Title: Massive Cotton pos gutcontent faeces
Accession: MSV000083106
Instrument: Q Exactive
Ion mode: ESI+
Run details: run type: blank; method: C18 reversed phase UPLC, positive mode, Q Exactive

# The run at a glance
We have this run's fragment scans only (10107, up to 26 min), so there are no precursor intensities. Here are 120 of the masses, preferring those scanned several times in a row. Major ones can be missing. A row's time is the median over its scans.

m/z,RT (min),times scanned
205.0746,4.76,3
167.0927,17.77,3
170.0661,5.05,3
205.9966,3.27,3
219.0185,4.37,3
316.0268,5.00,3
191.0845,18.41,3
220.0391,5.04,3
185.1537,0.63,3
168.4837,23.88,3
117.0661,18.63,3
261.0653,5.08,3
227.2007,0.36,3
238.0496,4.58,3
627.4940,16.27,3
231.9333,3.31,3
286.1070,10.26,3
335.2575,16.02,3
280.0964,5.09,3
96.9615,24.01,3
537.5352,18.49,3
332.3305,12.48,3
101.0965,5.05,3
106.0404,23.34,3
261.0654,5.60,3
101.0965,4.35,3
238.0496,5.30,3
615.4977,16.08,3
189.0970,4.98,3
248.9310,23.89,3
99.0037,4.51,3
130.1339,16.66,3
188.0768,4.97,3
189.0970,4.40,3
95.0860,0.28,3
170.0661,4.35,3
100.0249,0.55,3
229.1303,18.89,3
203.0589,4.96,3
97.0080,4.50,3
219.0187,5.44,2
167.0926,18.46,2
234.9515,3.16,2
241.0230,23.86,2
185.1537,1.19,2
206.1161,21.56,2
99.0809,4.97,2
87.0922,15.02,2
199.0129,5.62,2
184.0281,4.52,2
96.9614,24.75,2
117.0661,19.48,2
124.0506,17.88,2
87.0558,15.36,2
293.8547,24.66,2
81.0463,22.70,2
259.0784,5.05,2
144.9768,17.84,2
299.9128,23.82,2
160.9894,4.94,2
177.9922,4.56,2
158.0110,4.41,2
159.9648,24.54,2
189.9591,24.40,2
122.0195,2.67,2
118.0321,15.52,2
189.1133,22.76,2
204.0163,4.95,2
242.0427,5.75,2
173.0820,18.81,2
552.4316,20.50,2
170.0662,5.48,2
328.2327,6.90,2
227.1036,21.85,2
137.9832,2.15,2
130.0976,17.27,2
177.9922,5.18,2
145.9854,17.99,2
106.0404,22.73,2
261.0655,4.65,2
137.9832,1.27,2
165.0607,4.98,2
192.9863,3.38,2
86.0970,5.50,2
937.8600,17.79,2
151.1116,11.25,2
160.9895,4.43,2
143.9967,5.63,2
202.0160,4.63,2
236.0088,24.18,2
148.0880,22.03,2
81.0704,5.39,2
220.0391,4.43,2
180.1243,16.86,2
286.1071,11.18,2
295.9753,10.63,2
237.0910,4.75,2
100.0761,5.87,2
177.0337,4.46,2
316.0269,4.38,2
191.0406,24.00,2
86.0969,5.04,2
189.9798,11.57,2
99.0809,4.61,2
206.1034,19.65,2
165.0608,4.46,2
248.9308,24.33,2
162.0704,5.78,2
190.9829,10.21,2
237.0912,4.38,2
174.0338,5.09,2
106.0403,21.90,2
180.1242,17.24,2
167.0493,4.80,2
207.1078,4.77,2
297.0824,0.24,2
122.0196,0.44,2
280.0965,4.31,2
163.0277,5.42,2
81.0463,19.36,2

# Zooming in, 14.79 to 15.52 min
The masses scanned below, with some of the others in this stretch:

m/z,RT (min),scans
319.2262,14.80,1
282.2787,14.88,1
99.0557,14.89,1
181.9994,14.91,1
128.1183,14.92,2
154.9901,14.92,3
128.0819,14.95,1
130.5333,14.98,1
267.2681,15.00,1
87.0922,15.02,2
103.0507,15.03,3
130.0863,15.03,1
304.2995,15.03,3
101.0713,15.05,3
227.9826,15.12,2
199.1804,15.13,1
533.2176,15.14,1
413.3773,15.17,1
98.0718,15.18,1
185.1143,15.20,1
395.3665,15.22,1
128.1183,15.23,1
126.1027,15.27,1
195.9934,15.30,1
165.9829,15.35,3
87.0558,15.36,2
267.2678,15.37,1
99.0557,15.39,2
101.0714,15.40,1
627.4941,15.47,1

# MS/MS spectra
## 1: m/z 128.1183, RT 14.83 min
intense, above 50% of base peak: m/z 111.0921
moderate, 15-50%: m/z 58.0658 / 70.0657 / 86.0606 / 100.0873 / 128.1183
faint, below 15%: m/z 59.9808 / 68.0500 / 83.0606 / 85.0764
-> The ion is C6H14N3+. Estimated probability 1.00.
Annotated peaks: 58.0658 = C3H8N+ (C3H6N2 lost) | 68.0500 = C4H6N+ (C2H8N2 lost) | 70.0657 = C4H8N+ (C2H6N2 lost) | 83.0606 = C4H7N2+ (C2H7N lost) | 85.0764 = C4H9N2+ (C2H5N lost) | 100.0873 = C4H10N3+ (C2H4 lost) | 111.0921 = C6H11N2+ (NH3 lost) | 128.1183 = C6H14N3+ (precursor)
Candidates for C6H13N3 [M+H]+, with the chance of each: 3-(3-aminopropylamino)propanenitrile, N#CCCNCCCN: 0.10 | (2-methyl-1,4,5,6-tetrahydropyrimidin-6-yl)methanamine, CC1=NCCC(CN)N1: 0.06 | none of these: 0.84

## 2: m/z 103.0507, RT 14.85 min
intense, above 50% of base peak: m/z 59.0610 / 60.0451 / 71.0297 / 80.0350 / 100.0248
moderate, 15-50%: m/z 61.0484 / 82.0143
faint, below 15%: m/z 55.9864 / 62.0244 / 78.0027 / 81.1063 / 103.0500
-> Likely formula C3H6N2O2 ([M+H]+, ion C3H7N2O2+). Some main peaks are unassigned, so the spectrum may be mixed.

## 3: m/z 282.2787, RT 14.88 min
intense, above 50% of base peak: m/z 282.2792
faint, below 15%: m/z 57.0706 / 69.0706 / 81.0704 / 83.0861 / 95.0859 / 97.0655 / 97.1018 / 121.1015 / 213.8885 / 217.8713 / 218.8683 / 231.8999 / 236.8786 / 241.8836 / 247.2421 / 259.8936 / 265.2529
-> The ion is C18H36NO+.

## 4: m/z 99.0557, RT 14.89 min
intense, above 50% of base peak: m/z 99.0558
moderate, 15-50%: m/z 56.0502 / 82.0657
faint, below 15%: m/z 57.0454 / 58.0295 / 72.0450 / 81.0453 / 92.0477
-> The ion is C4H7N2O+. Estimated probability 1.00.
Annotated peaks: 56.0502 = C3H6N+ (HNCO lost) | 57.0454 = C2H5N2+ (C2H2O lost) | 58.0295 = C2H4NO+ (C2H3N lost) | 72.0450 = C3H6NO+ (HCN lost) | 81.0453 = C4H5N2+ (H2O lost) | 99.0558 = C4H7N2O+ (precursor)

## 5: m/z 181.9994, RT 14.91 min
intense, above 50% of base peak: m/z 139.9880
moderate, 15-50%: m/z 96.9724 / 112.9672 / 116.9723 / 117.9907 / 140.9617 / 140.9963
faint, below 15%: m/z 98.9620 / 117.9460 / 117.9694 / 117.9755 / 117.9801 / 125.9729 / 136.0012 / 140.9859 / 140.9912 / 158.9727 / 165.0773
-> Likely inorganic or metal-containing ion. Estimated probability 0.80.

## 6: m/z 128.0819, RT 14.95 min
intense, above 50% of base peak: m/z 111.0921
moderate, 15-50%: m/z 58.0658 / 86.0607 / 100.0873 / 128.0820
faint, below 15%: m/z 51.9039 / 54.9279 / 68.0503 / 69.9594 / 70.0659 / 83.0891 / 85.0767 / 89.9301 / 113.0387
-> Best ion formula, uncertain: C5H10N3O+.

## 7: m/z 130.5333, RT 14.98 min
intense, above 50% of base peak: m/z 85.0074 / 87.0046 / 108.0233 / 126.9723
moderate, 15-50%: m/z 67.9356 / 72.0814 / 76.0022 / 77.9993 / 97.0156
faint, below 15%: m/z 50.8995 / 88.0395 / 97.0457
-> No confident match or formula.

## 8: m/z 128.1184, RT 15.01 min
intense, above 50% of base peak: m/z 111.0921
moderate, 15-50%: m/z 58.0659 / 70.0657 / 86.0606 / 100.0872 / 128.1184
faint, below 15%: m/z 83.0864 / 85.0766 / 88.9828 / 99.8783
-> The ion is C6H14N3+. Estimated probability 1.00.
Annotated peaks: 58.0659 = C3H8N+ (C3H6N2 lost) | 70.0657 = C4H8N+ (C2H6N2 lost) | 85.0766 = C4H9N2+ (C2H5N lost) | 100.0872 = C4H10N3+ (C2H4 lost) | 111.0921 = C6H11N2+ (NH3 lost) | 128.1184 = C6H14N3+ (precursor)
Candidates for C6H13N3 [M+H]+, with the chance of each: 3-(3-aminopropylamino)propanenitrile, N#CCCNCCCN: 0.10 | (2-methyl-1,4,5,6-tetrahydropyrimidin-6-yl)methanamine, CC1=NCCC(CN)N1: 0.06 | none of these: 0.84

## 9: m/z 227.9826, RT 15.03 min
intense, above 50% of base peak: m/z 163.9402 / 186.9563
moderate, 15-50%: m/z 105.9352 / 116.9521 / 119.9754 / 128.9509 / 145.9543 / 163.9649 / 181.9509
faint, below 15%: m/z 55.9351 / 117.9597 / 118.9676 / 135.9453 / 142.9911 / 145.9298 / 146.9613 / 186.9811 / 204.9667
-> Likely inorganic or metal-containing ion. Estimated probability 0.80.

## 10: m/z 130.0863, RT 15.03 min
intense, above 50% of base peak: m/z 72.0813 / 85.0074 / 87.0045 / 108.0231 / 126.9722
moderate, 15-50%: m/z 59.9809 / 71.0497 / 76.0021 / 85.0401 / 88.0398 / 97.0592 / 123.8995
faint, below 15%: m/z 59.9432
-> The ion is C6H12NO2+. Some main peaks are unassigned, so the spectrum may be mixed.

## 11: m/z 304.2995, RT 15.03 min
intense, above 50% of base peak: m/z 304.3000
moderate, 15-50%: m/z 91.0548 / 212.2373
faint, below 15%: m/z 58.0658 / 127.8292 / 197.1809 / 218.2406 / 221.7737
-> Benzododecinium, CCCCCCCCCCCC[N+](C)(C)Cc1ccccc1 or a close isomer (C21H38N, [M]+). Estimated probability 0.94. Likely class: Benzene and substituted derivatives.
Annotated peaks: 58.0658 = C3H8N+ | 91.0548 = C7H7+ | 212.2373 = C14H30N+ (C7H8 lost) | 304.3000 = C21H38N+ (precursor)

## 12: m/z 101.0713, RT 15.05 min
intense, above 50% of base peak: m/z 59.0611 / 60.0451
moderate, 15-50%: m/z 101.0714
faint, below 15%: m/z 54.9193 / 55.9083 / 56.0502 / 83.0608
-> The ion is C4H9N2O+. Estimated probability 1.00. Likely class: Carboxylic acids and derivatives.
Annotated peaks: 56.0502 = C3H6N+ (CH3NO lost) | 59.0611 = C2H7N2+ (C2H2O lost) | 60.0451 = C2H6NO+ (C2H3N lost) | 83.0608 = C4H7N2+ (H2O lost) | 101.0714 = C4H9N2O+ (precursor)

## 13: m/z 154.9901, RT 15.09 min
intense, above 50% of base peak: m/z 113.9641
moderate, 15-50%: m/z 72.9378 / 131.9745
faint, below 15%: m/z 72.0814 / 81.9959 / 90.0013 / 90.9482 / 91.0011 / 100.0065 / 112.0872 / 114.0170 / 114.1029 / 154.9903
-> Probably not a sample metabolite as such: iron adduct ion, FeC4H7N2O+. Estimated probability 0.91.

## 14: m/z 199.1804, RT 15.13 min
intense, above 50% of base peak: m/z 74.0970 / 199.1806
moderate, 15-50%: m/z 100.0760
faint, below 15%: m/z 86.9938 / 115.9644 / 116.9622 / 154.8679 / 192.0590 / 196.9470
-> Likely formula C11H22N2O ([M+H]+, ion C11H23N2O+). Estimated probability 0.92. Likely class: Organic carbonic acids and derivatives.
Annotated peaks: 74.0970 = C4H12N+ | 100.0760 = C5H10NO+ (C6H13N lost) | 199.1806 = C11H23N2O+ (precursor)
Candidates for C11H22N2O [M+H]+, with the chance of each: 3-cyclohexyl-1,1-diethylurea, CCN(CC)C(=O)NC1CCCCC1: 0.19 | none of these: 0.81

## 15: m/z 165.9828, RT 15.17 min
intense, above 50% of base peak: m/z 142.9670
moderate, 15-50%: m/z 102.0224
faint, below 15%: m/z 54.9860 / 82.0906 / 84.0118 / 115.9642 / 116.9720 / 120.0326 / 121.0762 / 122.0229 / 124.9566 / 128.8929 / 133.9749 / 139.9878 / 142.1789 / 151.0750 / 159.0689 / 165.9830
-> Likely inorganic or metal-containing ion. A better scan would help confirm this. Estimated probability 0.78.

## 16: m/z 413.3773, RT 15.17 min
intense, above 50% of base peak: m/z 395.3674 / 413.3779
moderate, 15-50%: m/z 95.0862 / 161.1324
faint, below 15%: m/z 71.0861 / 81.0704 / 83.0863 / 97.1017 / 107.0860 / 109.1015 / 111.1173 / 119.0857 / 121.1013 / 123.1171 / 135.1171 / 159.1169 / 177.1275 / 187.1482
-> The ion is C29H49O+. Estimated probability 1.00. Likely class: Steroids and steroid derivatives.
Annotated peaks: 71.0861 = C5H11+ | 81.0704 = C6H9+ | 83.0863 = C6H11+ | 95.0862 = C7H11+ | 97.1017 = C7H13+ | 107.0860 = C8H11+ | 109.1015 = C8H13+ | 111.1173 = C8H15+ | 119.0857 = C9H11+ | 121.1013 = C9H13+ | 123.1171 = C9H15+ | 135.1171 = C10H15+ | 159.1169 = C12H15+ | 161.1324 = C12H17+ | 177.1275 = C12H17O+ | 187.1482 = C14H19+ | 395.3674 = C29H47+ (H2O lost) | 413.3779 = C29H49O+ (precursor)

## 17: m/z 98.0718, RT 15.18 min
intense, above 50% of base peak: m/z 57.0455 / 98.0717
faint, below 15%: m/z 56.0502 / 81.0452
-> The ion is C4H8N3+. Estimated probability 0.99.
Annotated peaks: 56.0502 = C3H6N+ (CH2N2 lost) | 57.0455 = C2H5N2+ (C2H3N lost) | 81.0452 = C4H5N2+ (NH3 lost) | 98.0717 = C4H8N3+ (precursor)

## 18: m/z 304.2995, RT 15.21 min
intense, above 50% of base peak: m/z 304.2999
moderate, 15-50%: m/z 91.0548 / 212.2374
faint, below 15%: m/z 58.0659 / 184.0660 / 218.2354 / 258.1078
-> Benzododecinium, CCCCCCCCCCCC[N+](C)(C)Cc1ccccc1 or a close isomer (C21H38N, [M]+). Estimated probability 0.95. Likely class: Benzene and substituted derivatives.
Annotated peaks: 58.0659 = C3H8N+ | 91.0548 = C7H7+ | 212.2374 = C14H30N+ (C7H8 lost) | 304.2999 = C21H38N+ (precursor)

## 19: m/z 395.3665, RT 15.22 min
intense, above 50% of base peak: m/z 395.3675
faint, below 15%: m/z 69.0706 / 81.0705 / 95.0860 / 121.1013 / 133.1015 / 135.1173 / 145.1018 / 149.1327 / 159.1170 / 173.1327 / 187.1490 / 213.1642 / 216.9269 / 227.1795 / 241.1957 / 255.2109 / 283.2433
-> The ion is C29H47+. Estimated probability 0.93. Likely class: Steroids and steroid derivatives.
Annotated peaks: 69.0706 = C5H9+ | 81.0705 = C6H9+ | 95.0860 = C7H11+ | 121.1013 = C9H13+ | 133.1015 = C10H13+ | 135.1173 = C10H15+ | 145.1018 = C11H13+ | 149.1327 = C11H17+ | 159.1170 = C12H15+ | 173.1327 = C13H17+ | 187.1490 = C14H19+ | 213.1642 = C16H21+ | 227.1795 = C17H23+ | 241.1957 = C18H25+ | 255.2109 = C19H27+ | 283.2433 = C21H31+ | 395.3675 = C29H47+ (precursor)

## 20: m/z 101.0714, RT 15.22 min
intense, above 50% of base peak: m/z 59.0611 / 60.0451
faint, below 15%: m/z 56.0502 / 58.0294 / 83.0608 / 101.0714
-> The ion is C4H9N2O+. Estimated probability 0.95.
Annotated peaks: 59.0611 = C2H7N2+ (C2H2O lost) | 60.0451 = C2H6NO+ (C2H3N lost) | 83.0608 = C4H7N2+ (H2O lost) | 101.0714 = C4H9N2O+ (precursor)

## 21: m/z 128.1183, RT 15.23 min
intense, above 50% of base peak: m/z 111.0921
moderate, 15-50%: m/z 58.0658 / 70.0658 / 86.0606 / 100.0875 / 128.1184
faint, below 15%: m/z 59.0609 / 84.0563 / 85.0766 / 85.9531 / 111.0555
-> The ion is C6H14N3+. Estimated probability 1.00.
Annotated peaks: 58.0658 = C3H8N+ (C3H6N2 lost) | 70.0658 = C4H8N+ (C2H6N2 lost) | 84.0563 = C3H6N3+ (C3H8 lost) | 85.0766 = C4H9N2+ (C2H5N lost) | 100.0875 = C4H10N3+ (C2H4 lost) | 111.0921 = C6H11N2+ (NH3 lost) | 128.1184 = C6H14N3+ (precursor)
Candidates for C6H13N3 [M+H]+, with the chance of each: 3-(3-aminopropylamino)propanenitrile, N#CCCNCCCN: 0.10 | (2-methyl-1,4,5,6-tetrahydropyrimidin-6-yl)methanamine, CC1=NCCC(CN)N1: 0.06 | none of these: 0.84

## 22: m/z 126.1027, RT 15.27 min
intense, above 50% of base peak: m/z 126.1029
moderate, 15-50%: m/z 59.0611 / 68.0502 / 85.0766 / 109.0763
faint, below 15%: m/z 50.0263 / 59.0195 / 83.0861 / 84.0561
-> The ion is C6H12N3+. Estimated probability 1.00.
Annotated peaks: 59.0611 = C2H7N2+ (C4H5N lost) | 68.0502 = C4H6N+ (C2H6N2 lost) | 84.0561 = C3H6N3+ (C3H6 lost) | 85.0766 = C4H9N2+ (C2H3N lost) | 109.0763 = C6H9N2+ (NH3 lost) | 126.1029 = C6H12N3+ (precursor)

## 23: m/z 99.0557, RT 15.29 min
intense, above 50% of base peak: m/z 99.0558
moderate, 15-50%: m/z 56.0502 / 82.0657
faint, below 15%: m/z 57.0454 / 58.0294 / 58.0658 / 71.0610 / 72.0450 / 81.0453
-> The ion is C4H7N2O+. Estimated probability 1.00.
Annotated peaks: 56.0502 = C3H6N+ (HNCO lost) | 57.0454 = C2H5N2+ (C2H2O lost) | 58.0294 = C2H4NO+ (C2H3N lost) | 71.0610 = C3H7N2+ (CO lost) | 72.0450 = C3H6NO+ (HCN lost) | 81.0453 = C4H5N2+ (H2O lost) | 99.0558 = C4H7N2O+ (precursor)

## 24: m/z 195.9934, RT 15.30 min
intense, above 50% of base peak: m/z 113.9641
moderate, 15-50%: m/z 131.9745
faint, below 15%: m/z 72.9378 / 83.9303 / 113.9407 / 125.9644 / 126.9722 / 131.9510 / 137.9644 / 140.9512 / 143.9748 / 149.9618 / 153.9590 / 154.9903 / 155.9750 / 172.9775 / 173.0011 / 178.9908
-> Likely inorganic or metal-containing ion. Estimated probability 0.80.

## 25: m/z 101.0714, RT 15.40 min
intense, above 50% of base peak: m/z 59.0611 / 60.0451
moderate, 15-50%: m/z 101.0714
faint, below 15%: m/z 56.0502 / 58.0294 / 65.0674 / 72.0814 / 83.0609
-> The ion is C4H9N2O+. Estimated probability 0.95.
Annotated peaks: 58.0294 = C2H4NO+ (C2H5N lost) | 59.0611 = C2H7N2+ (C2H2O lost) | 60.0451 = C2H6NO+ (C2H3N lost) | 83.0609 = C4H7N2+ (H2O lost) | 101.0714 = C4H9N2O+ (precursor)

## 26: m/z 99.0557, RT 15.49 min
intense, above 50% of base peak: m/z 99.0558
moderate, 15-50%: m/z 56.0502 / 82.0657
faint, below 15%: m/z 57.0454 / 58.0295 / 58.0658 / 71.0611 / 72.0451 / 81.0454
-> The ion is C4H7N2O+. Estimated probability 1.00.
Annotated peaks: 56.0502 = C3H6N+ (HNCO lost) | 57.0454 = C2H5N2+ (C2H2O lost) | 58.0295 = C2H4NO+ (C2H3N lost) | 71.0611 = C3H7N2+ (CO lost) | 72.0451 = C3H6NO+ (HCN lost) | 81.0454 = C4H5N2+ (H2O lost) | 99.0558 = C4H7N2O+ (precursor)

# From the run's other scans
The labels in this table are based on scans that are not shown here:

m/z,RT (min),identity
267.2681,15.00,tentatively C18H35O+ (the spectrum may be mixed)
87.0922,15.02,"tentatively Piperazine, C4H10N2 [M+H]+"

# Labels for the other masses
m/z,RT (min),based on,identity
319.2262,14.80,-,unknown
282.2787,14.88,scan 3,probably C18H36NO+
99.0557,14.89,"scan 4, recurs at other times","C4H7N2O+ (perhaps background, or a peak's tail)"
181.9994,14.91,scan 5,probably an inorganic or metal-containing ion
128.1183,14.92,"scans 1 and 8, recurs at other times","C6H14N3+ (perhaps background, or a peak's tail)"
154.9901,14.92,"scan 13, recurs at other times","probably an iron adduct ion (perhaps background, or a peak's tail)"
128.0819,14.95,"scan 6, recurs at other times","tentatively C5H10N3O+ (perhaps background, or a peak's tail)"
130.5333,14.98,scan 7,unknown
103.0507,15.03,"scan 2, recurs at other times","probably C3H6N2O2 [M+H]+ (the spectrum may be mixed) (perhaps background, or a peak's tail)"
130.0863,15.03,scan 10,probably C6H12NO2+ (the spectrum may be mixed)
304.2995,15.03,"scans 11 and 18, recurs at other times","Benzododecinium or an isomer, C21H38N [M]+, usually a lab contaminant (perhaps background, or a peak's tail)"
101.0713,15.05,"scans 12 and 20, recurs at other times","C4H9N2O+ (perhaps background, or a peak's tail)"
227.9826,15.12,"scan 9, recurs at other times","probably an inorganic or metal-containing ion (perhaps background, or a peak's tail)"
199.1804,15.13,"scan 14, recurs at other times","probably C11H22N2O [M+H]+ (perhaps background, or a peak's tail)"
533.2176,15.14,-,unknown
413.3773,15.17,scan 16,C29H49O+
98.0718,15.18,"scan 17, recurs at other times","C4H8N3+ (perhaps background, or a peak's tail)"
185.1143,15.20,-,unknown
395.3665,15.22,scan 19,C29H47+
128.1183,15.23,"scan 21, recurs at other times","C6H14N3+ (perhaps background, or a peak's tail)"
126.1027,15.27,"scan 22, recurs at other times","C6H12N3+ (perhaps background, or a peak's tail)"
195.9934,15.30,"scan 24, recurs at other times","probably an inorganic or metal-containing ion (perhaps background, or a peak's tail)"
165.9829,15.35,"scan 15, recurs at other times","probably an inorganic or metal-containing ion (perhaps background, or a peak's tail)"
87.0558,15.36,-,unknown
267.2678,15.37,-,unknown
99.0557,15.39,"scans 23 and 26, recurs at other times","C4H7N2O+ (perhaps background, or a peak's tail)"
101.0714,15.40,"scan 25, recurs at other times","C4H9N2O+ (perhaps background, or a peak's tail)"
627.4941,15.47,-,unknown